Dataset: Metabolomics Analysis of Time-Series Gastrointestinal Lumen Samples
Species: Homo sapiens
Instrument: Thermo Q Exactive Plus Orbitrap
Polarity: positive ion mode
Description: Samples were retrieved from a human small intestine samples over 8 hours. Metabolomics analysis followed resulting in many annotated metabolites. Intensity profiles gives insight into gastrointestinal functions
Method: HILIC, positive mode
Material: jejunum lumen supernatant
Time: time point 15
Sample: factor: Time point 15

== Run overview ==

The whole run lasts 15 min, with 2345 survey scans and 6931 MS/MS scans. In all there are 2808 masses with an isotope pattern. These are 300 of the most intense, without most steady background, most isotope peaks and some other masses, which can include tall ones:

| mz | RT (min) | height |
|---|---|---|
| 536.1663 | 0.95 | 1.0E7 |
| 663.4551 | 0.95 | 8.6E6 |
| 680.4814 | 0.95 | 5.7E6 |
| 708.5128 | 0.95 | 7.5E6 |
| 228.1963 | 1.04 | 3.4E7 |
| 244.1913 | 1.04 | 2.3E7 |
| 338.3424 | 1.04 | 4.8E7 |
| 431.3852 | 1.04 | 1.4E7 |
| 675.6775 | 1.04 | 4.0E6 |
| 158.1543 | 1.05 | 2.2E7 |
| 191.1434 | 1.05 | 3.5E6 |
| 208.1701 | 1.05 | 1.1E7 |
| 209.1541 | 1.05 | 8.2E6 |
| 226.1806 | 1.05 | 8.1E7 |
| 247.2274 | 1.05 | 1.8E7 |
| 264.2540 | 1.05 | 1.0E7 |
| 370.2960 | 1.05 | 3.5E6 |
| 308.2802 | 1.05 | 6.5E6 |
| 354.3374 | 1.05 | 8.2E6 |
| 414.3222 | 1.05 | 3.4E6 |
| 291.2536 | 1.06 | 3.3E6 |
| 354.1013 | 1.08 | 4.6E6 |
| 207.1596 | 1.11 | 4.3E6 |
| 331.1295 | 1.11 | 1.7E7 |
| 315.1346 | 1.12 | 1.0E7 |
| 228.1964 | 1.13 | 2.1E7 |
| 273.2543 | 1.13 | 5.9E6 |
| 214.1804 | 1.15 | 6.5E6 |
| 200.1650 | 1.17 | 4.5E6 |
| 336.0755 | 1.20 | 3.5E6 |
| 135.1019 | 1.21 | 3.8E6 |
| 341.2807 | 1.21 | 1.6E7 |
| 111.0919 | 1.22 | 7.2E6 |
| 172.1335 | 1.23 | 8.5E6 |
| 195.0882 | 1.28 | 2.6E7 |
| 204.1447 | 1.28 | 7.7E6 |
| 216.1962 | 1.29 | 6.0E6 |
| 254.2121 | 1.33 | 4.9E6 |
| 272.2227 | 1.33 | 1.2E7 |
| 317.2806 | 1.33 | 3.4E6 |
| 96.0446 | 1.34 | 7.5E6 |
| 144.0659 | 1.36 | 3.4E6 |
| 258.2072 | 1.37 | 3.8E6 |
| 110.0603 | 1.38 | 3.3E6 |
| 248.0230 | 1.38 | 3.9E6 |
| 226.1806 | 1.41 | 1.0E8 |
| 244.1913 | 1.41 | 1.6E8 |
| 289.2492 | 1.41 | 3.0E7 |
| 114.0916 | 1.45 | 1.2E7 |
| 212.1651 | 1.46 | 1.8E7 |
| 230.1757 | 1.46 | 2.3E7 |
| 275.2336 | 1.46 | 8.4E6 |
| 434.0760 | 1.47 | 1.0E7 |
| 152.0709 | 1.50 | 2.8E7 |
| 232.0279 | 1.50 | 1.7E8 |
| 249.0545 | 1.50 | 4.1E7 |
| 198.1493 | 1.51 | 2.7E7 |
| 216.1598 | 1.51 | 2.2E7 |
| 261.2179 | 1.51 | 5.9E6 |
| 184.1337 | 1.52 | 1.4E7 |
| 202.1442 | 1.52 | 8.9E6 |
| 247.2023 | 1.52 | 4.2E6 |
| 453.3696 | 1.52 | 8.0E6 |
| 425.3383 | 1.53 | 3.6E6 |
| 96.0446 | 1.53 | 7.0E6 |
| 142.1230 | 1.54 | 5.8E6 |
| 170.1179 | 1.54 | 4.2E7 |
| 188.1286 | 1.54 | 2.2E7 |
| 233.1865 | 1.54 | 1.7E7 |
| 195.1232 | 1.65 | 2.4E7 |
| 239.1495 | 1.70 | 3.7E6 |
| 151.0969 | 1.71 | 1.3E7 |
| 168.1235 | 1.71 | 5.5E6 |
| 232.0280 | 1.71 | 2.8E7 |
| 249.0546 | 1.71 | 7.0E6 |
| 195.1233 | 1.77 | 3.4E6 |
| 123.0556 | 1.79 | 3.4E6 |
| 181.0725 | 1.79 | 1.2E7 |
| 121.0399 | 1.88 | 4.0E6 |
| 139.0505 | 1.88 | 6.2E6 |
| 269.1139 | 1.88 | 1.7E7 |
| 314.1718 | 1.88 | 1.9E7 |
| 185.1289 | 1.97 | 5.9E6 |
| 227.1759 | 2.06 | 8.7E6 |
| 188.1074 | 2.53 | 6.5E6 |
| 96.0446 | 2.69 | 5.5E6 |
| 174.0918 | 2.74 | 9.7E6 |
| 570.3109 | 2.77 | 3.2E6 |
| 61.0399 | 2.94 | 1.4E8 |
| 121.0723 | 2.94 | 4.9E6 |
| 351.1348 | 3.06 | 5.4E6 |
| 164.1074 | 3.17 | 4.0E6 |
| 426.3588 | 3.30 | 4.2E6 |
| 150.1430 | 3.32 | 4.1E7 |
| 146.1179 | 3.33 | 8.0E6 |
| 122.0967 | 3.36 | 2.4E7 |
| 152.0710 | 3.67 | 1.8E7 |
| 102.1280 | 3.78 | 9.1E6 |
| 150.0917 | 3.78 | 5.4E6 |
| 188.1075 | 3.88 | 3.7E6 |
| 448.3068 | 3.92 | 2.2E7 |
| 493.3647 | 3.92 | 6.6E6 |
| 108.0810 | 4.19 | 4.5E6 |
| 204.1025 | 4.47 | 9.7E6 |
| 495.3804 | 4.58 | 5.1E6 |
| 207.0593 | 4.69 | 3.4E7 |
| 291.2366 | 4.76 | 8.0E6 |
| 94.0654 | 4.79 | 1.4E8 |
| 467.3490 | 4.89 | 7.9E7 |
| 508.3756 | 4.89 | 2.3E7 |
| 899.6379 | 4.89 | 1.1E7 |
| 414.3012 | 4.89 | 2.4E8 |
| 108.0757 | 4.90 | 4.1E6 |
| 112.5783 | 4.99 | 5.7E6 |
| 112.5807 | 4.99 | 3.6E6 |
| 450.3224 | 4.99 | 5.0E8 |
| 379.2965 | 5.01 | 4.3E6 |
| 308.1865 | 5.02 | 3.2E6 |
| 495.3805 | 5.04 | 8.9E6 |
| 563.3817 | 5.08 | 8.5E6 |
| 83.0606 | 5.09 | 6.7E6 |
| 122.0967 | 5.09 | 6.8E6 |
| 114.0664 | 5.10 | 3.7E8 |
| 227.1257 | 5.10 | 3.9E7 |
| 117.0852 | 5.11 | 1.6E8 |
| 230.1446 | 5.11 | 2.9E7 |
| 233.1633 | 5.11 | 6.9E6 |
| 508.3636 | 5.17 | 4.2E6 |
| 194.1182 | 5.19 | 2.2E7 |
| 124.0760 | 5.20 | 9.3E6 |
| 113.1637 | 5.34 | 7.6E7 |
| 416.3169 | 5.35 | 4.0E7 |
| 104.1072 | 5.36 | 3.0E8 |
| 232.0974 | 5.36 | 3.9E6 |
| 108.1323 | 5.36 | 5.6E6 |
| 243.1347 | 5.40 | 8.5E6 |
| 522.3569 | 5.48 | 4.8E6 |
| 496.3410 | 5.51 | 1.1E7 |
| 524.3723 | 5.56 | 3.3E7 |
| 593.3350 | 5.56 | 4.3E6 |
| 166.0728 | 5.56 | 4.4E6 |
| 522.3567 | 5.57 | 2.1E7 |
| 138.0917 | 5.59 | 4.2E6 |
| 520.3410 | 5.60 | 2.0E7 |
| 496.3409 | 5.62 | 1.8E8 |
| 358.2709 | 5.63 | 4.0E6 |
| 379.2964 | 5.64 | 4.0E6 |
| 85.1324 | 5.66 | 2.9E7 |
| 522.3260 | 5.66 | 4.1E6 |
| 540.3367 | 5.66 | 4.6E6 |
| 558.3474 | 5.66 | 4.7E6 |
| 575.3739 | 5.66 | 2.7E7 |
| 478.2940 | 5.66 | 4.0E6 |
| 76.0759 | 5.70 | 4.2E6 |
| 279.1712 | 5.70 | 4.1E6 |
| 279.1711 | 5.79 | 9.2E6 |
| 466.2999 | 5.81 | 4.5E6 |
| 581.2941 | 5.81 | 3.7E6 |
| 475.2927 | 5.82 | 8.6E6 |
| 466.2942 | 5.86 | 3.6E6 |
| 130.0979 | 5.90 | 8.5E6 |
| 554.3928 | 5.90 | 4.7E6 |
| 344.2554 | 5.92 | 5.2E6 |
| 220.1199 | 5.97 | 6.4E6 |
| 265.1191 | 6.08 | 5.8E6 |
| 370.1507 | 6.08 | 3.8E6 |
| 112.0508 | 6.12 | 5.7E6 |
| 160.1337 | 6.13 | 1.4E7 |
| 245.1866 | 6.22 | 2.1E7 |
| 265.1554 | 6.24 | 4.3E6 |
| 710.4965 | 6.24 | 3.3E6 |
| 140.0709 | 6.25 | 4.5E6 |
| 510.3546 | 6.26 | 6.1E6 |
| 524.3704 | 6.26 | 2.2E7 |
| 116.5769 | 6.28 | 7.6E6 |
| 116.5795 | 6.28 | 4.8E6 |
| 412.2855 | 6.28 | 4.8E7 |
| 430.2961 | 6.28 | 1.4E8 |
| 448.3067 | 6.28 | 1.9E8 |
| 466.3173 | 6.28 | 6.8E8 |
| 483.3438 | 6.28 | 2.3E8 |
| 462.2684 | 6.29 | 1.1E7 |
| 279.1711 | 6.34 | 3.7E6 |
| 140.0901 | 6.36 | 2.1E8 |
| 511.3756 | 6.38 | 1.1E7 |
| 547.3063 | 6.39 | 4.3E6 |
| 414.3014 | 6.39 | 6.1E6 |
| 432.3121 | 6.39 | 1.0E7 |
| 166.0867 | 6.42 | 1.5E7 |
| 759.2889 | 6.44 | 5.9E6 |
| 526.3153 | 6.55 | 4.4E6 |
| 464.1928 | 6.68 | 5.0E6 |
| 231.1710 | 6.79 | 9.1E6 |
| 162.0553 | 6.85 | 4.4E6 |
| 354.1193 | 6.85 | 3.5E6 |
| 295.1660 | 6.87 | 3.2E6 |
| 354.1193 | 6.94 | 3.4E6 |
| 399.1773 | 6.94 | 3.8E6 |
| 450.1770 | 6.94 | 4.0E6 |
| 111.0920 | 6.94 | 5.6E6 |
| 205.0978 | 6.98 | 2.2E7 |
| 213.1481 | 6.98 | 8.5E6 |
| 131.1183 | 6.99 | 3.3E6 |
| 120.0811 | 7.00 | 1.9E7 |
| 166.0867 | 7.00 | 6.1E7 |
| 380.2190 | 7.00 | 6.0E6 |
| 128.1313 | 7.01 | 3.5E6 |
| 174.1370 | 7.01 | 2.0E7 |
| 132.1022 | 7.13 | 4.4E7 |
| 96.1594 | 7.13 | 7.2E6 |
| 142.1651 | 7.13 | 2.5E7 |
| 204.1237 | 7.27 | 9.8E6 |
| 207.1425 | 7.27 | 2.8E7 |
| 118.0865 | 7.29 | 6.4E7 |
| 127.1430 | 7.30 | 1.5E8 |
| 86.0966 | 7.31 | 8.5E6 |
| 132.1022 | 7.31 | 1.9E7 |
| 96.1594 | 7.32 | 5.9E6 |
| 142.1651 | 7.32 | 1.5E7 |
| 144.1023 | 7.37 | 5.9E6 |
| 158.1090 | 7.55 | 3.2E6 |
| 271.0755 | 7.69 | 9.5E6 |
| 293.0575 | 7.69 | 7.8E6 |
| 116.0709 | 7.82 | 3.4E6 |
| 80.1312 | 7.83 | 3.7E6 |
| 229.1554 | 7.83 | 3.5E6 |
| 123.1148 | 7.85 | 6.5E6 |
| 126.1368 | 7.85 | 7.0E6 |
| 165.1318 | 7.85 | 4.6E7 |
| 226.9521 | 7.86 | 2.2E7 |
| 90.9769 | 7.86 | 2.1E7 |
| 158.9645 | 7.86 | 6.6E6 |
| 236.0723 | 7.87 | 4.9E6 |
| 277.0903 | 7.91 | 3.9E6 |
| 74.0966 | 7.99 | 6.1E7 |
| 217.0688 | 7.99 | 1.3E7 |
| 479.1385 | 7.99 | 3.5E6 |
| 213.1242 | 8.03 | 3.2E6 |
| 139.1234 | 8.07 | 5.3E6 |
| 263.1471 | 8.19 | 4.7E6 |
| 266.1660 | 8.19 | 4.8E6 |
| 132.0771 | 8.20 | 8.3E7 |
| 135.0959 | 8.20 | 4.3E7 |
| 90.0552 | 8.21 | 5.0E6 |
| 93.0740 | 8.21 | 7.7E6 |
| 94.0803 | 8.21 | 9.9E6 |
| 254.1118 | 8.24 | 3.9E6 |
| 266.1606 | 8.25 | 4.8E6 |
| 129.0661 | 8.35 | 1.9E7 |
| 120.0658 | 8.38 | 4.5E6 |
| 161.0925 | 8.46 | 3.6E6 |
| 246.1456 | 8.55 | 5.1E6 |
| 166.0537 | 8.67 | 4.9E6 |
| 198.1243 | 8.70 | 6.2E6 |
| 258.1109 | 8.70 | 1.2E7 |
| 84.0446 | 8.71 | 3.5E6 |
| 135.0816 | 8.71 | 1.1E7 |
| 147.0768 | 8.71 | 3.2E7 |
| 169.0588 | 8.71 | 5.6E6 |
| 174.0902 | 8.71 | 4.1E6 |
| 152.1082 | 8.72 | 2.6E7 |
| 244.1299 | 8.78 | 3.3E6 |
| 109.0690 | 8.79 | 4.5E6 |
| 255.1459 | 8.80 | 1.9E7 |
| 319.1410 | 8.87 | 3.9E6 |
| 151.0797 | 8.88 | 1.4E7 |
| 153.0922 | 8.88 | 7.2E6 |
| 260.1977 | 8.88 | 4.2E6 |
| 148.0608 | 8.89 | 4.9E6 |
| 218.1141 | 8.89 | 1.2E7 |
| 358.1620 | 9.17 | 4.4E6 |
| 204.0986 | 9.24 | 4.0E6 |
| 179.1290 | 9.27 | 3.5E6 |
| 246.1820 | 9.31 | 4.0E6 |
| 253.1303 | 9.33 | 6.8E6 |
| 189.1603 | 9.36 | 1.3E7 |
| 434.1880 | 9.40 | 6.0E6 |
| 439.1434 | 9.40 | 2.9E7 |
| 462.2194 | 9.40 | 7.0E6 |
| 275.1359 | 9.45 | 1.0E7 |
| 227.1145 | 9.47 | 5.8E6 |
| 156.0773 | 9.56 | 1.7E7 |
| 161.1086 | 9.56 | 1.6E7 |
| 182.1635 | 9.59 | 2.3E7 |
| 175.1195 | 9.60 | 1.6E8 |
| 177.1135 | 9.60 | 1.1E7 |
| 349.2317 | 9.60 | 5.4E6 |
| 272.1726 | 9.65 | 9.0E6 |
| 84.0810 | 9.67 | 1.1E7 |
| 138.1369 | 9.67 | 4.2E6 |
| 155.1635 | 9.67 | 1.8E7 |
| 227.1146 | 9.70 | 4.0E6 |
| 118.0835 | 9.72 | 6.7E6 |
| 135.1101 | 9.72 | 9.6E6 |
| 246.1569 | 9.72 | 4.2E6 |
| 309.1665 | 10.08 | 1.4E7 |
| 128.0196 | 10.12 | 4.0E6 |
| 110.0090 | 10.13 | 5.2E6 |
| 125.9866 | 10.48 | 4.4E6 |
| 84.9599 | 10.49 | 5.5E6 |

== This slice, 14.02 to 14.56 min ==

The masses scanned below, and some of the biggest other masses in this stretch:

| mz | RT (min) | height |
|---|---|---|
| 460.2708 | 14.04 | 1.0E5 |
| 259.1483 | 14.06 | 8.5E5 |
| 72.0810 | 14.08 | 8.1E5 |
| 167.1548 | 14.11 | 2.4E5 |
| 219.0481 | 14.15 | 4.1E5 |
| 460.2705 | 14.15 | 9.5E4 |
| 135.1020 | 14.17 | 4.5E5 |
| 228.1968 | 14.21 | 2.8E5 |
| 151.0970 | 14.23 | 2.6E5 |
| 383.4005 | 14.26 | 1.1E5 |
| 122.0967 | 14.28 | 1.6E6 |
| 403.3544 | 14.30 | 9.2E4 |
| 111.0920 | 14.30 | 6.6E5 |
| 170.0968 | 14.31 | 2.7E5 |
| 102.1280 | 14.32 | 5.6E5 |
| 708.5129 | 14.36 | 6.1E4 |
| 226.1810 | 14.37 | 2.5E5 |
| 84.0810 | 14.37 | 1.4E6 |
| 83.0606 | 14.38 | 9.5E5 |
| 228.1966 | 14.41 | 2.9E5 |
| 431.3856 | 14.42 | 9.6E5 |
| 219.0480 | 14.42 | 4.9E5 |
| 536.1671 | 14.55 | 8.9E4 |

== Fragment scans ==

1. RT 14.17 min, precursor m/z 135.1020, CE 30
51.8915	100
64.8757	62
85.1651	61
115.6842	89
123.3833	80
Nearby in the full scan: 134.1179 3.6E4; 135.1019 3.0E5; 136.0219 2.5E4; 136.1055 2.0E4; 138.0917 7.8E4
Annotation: Composition C6H15O3+; not identified further. A better scan would help confirm this. Some main peaks are unassigned, so the spectrum may be mixed.

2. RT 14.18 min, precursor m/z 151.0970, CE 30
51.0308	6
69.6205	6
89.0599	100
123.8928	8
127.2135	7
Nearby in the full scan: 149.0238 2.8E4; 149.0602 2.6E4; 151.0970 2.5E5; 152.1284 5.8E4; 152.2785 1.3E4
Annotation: C6H15O4+; most likely C6H14O4 as [M+H]+. No structure assigned. Class: Organooxygen compounds.
Candidates for C6H14O4 [M+H]+, with the chance of each: Triethylene glycol, OCCOCCOCCO 41% | something else 59%
Fragment ions: 89.0599 C4H9O2+ (loss of C2H6O2)

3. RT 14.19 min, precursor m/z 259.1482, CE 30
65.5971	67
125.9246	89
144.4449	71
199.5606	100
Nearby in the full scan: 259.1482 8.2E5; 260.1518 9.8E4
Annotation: Likely inorganic or metal-containing ion. A better scan would help confirm this.

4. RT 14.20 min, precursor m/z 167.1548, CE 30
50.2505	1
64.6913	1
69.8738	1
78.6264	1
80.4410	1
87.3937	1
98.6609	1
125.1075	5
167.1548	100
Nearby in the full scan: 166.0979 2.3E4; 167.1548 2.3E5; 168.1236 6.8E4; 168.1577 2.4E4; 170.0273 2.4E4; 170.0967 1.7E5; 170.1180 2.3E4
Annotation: Composition C10H19N2+; not identified further. A better scan would help confirm this.

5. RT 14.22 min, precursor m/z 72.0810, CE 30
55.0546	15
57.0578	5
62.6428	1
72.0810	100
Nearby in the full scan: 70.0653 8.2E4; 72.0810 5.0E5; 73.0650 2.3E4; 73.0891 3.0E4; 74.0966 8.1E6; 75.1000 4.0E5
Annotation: Composition C4H10N+; not identified further.
Fragment ions: 55.0546 C4H7+ (loss of NH3) | 72.0810 C4H10N+ precursor

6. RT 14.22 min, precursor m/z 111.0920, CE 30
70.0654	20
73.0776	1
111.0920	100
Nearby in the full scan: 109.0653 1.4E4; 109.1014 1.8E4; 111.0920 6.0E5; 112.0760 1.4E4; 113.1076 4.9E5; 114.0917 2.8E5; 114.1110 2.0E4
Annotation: Composition C6H11N2+; not identified further. A better scan would help confirm this.
Fragment ions: 70.0654 C4H8N+ (loss of C2H3N) | 111.0920 C6H11N2+ precursor

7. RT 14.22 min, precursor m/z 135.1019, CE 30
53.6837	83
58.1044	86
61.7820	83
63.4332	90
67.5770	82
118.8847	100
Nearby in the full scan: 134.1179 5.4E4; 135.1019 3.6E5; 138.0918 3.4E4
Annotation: Best ion formula, uncertain: C6H15O3+. A better scan would help confirm this. Some main peaks are unassigned, so the spectrum may be mixed.

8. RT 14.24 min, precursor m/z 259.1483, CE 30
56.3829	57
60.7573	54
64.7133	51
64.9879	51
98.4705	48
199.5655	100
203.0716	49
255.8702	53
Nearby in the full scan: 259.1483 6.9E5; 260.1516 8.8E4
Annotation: Likely inorganic or metal-containing ion. A better scan would help confirm this.

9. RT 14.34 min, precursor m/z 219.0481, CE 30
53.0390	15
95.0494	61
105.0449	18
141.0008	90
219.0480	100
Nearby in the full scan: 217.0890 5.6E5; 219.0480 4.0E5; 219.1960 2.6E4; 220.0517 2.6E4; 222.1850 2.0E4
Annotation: Composition C12H11O2S+; not identified further.
Fragment ions: 53.0390 C4H5+ | 95.0494 C6H7O+ | 141.0008 C6H5O2S+ (loss of C6H6) | 219.0480 C12H11O2S+ precursor

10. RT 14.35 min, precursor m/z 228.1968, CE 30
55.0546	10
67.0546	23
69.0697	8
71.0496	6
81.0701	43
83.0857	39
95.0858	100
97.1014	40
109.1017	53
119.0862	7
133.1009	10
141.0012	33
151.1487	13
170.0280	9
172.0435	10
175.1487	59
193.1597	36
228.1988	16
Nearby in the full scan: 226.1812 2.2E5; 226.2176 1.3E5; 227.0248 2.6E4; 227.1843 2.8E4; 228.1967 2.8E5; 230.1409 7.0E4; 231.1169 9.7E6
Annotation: Composition C13H26NO2+; not identified further.
Fragment ions: 55.0546 C4H7+ | 67.0546 C5H7+ | 69.0697 C5H9+ | 71.0496 C4H7O+ | 81.0701 C6H9+ | 83.0857 C6H11+ | 95.0858 C7H11+ | 97.1014 C7H13+ | 109.1017 C8H13+ | 119.0862 C9H11+ | 133.1009 C10H13+ | 151.1487 C11H19+ (loss of C2H7NO2) | 175.1487 C13H19+ (loss of 2 H2O + NH3) | 193.1597 C13H21O+ (loss of H2O + NH3) | 228.1988 C13H26NO2+ precursor

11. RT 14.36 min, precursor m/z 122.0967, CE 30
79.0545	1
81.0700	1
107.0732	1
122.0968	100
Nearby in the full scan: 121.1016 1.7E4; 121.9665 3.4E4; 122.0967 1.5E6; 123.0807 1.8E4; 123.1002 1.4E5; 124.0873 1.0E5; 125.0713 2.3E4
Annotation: Composition C8H12N+; not identified further. May be an in-source fragment.
Fragment ions: 79.0545 C6H7+ (loss of C2H5N) | 81.0700 C6H9+ (loss of C2H3N) | 107.0732 C7H9N+• | 122.0968 C8H12N+ precursor

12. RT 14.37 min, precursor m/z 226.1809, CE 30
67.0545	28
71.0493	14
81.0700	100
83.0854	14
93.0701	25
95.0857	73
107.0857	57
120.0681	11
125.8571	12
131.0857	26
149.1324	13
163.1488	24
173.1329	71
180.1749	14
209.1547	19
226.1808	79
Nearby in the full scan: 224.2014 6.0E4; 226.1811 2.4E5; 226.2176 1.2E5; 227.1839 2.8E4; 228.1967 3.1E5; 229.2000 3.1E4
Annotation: Composition C13H24NO2+; not identified further.
Fragment ions: 67.0545 C5H7+ | 71.0493 C4H7O+ | 81.0700 C6H9+ | 83.0854 C6H11+ | 93.0701 C7H9+ | 95.0857 C7H11+ | 107.0857 C8H11+ | 131.0857 C10H11+ | 149.1324 C11H17+ (loss of C2H7NO2) | 163.1488 C12H19+ (loss of CH5NO2) | 173.1329 C13H17+ (loss of 2 H2O + NH3) | 180.1749 C12H22N+ (loss of CH2O2) | 209.1547 C13H21O2+ (loss of NH3) | 226.1808 C13H24NO2+ precursor

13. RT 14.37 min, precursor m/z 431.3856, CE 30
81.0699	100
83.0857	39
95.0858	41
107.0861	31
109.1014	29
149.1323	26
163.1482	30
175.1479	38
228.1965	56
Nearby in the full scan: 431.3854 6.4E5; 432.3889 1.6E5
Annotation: Level 4: C24H51N2O4+.
Fragment ions: 81.0699 C6H9+ | 83.0857 C6H11+ | 95.0858 C7H11+ | 107.0861 C8H11+ | 109.1014 C8H13+ | 149.1323 C11H17+ | 163.1482 C12H19+ | 175.1479 C13H19+ | 228.1965 C13H26NO2+

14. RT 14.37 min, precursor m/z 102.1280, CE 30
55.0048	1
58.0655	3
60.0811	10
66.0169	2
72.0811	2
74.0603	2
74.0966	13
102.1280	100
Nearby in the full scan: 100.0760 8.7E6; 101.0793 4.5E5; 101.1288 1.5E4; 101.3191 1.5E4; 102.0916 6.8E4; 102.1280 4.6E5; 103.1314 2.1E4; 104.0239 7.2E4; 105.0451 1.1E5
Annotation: Composition C6H16N+; not identified further.
Fragment ions: 58.0655 C3H8N+ (loss of C3H8) | 60.0811 C3H10N+ (loss of C3H6) | 72.0811 C4H10N+ (loss of C2H6) | 74.0966 C4H12N+ (loss of C2H4) | 102.1280 C6H16N+ precursor

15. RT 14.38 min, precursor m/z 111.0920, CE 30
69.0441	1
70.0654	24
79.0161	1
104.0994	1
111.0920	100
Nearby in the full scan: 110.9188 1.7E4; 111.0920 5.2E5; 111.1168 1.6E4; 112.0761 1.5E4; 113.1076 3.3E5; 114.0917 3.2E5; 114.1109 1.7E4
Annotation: Composition C6H11N2+; not identified further.
Fragment ions: 70.0654 C4H8N+ (loss of C2H3N) | 111.0920 C6H11N2+ precursor

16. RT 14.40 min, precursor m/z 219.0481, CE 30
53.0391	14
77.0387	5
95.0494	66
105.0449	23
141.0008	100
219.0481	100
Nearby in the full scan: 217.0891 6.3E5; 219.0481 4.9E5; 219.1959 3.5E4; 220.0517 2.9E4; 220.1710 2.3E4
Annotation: C12H11O2S+; most likely C12H10O2S as [M+H]+. No structure assigned.
Candidates for C12H10O2S [M+H]+, with the chance of each: Diphenylsulfone, O=S(=O)(c1ccccc1)c1ccccc1 47% | something else 53%
Fragment ions: 53.0391 C4H5+ | 77.0387 C6H5+ | 95.0494 C6H7O+ | 141.0008 C6H5O2S+ (loss of C6H6) | 219.0481 C12H11O2S+ precursor

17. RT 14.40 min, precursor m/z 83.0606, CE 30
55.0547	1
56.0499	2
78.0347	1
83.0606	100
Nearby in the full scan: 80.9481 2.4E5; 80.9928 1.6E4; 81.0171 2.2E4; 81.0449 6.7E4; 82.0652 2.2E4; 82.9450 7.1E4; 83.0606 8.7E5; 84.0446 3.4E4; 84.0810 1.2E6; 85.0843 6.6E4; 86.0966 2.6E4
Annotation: C4H7N2+; most likely C4H6N2 as [M+H]+. No structure assigned.
Candidates for C4H6N2 [M+H]+, with the chance of each: Fomepizole, Cc1cn[nH]c1 35% | 4-methylimidazole, Cc1cnc[nH]1 5% | N-methylpyrazole, Cn1cccn1 4% | 5-methyl-1H-pyrazole, Cc1ccn[nH]1 3% | 1-Methylimidazole, Cn1ccnc1 3% | something else 50%
Fragment ions: 56.0499 C3H6N+ (loss of HCN) | 83.0606 C4H7N2+ precursor

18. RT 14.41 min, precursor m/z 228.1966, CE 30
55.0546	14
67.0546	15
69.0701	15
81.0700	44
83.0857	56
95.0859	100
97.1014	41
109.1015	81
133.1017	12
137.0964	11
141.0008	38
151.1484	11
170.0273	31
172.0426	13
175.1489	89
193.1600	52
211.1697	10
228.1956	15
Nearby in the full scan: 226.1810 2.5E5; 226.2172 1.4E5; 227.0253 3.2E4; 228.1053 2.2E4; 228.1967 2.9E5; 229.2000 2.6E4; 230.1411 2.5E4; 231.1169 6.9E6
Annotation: Composition C13H26NO2+; not identified further.
Fragment ions: 55.0546 C4H7+ | 67.0546 C5H7+ | 69.0701 C5H9+ | 81.0700 C6H9+ | 83.0857 C6H11+ | 95.0859 C7H11+ | 97.1014 C7H13+ | 109.1015 C8H13+ | 133.1017 C10H13+ | 151.1484 C11H19+ (loss of C2H7NO2) | 175.1489 C13H19+ (loss of 2 H2O + NH3) | 193.1600 C13H21O+ (loss of H2O + NH3) | 211.1697 C13H23O2+ (loss of NH3) | 228.1956 C13H26NO2+ precursor

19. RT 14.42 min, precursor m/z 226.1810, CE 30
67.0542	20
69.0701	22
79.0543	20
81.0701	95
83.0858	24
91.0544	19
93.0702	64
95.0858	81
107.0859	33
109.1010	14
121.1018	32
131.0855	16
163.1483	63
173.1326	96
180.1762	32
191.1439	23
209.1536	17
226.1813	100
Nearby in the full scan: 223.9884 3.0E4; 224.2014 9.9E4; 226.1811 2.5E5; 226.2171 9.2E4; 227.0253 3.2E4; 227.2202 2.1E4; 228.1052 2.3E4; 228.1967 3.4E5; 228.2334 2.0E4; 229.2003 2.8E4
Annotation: Composition C13H24NO2+; not identified further.
Fragment ions: 67.0542 C5H7+ | 69.0701 C5H9+ | 79.0543 C6H7+ | 81.0701 C6H9+ | 83.0858 C6H11+ | 91.0544 C7H7+ | 93.0702 C7H9+ | 95.0858 C7H11+ | 107.0859 C8H11+ | 109.1010 C8H13+ | 121.1018 C9H13+ | 131.0855 C10H11+ | 163.1483 C12H19+ (loss of CH5NO2) | 173.1326 C13H17+ (loss of 2 H2O + NH3) | 191.1439 C13H19O+ (loss of H2O + NH3) | 209.1536 C13H21O2+ (loss of NH3) | 226.1813 C13H24NO2+ precursor

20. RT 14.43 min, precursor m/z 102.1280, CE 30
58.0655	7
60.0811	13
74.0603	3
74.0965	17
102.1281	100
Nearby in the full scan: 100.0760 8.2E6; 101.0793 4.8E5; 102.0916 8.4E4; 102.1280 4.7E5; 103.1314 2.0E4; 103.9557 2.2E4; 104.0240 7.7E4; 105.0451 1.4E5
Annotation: Composition C6H16N+; not identified further.
Fragment ions: 58.0655 C3H8N+ (loss of C3H8) | 60.0811 C3H10N+ (loss of C3H6) | 74.0965 C4H12N+ (loss of C2H4) | 102.1281 C6H16N+ precursor

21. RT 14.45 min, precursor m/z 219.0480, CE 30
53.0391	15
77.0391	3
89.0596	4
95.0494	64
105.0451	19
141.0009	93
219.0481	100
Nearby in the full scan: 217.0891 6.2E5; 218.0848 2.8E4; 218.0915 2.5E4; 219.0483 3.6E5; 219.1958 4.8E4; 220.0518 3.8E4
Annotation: Composition C12H11O2S+; not identified further.
Fragment ions: 53.0391 C4H5+ | 95.0494 C6H7O+ | 141.0009 C6H5O2S+ (loss of C6H6) | 219.0481 C12H11O2S+ precursor

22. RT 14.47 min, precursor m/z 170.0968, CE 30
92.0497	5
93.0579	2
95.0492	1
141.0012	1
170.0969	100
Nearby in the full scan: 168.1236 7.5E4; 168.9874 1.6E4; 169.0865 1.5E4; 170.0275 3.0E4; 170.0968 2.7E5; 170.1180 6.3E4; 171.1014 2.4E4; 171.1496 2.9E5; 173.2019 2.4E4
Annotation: Composition C12H12N+; not identified further. Class: Benzene and substituted derivatives.
Fragment ions: 92.0497 C6H6N+ (loss of C6H6) | 93.0579 C6H7N+• | 170.0969 C12H12N+ precursor

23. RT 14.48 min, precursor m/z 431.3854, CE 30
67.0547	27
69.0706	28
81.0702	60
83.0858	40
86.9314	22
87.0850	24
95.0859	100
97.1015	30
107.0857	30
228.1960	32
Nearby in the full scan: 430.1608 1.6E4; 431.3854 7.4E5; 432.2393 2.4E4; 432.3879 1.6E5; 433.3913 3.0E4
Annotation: The ion is best explained as C24H51N2O4+.
Fragment ions: 67.0547 C5H7+ | 69.0706 C5H9+ | 81.0702 C6H9+ | 83.0858 C6H11+ | 95.0859 C7H11+ | 97.1015 C7H13+ | 107.0857 C8H11+ | 228.1960 C13H26NO2+

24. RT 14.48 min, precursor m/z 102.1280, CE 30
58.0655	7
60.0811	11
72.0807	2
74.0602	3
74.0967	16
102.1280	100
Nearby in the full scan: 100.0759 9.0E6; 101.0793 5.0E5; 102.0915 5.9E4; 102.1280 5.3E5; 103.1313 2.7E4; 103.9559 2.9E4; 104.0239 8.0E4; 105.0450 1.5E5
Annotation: Composition C6H16N+; not identified further.
Fragment ions: 58.0655 C3H8N+ (loss of C3H8) | 60.0811 C3H10N+ (loss of C3H6) | 72.0807 C4H10N+ (loss of C2H6) | 74.0967 C4H12N+ (loss of C2H4) | 102.1280 C6H16N+ precursor

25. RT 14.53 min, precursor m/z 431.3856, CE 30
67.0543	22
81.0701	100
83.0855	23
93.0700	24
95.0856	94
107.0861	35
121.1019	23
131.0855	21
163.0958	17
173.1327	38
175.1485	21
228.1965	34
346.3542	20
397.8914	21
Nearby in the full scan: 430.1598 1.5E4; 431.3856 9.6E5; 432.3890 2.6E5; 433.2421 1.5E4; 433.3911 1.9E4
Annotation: Formula only (level 4): ion C24H51N2O4+; adduct uncertain.
Fragment ions: 67.0543 C5H7+ | 81.0701 C6H9+ | 83.0855 C6H11+ | 93.0700 C7H9+ | 95.0856 C7H11+ | 107.0861 C8H11+ | 121.1019 C9H13+ | 131.0855 C10H11+ | 173.1327 C13H17+ | 175.1485 C13H19+ | 228.1965 C13H26NO2+

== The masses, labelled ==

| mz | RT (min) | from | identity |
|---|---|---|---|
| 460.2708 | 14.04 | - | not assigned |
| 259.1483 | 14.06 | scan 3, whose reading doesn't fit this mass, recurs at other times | not assigned (perhaps background, or a peak's tail) |
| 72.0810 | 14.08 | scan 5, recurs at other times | C4H10N+ (perhaps background, or a peak's tail) |
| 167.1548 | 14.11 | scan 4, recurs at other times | probably C10H19N2+ (perhaps background, or a peak's tail) |
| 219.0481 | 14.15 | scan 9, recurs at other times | C12H11O2S+ (perhaps background, or a peak's tail) |
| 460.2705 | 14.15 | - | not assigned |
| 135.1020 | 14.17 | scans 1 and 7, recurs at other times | probably C6H15O3+ (the spectrum may be mixed) (perhaps background, or a peak's tail) |
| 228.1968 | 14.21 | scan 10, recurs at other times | C13H26NO2+ (perhaps background, or a peak's tail) |
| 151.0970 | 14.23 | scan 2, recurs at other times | probably C6H14O4 [M+H]+ (perhaps background, or a peak's tail) |
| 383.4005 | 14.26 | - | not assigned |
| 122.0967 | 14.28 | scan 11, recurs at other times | C8H12N+ (perhaps background, or a peak's tail) |
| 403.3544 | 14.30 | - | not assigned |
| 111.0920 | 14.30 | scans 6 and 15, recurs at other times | probably C6H11N2+ (perhaps background, or a peak's tail) |
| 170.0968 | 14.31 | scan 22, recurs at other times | C12H12N+ (perhaps background, or a peak's tail) |
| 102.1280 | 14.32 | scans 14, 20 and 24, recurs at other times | C6H16N+ (perhaps background, or a peak's tail) |
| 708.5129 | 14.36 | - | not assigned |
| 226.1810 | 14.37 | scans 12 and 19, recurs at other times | C13H24NO2+ (perhaps background, or a peak's tail) |
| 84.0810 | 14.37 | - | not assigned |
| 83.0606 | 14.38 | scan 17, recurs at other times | probably C4H6N2 [M+H]+ (perhaps background, or a peak's tail) |
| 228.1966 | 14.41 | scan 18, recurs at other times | C13H26NO2+ (perhaps background, or a peak's tail) |
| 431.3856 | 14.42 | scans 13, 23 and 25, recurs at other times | C24H51N2O4+ (perhaps background, or a peak's tail) |
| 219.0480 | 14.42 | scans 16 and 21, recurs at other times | probably C12H10O2S [M+H]+ (perhaps background, or a peak's tail) |
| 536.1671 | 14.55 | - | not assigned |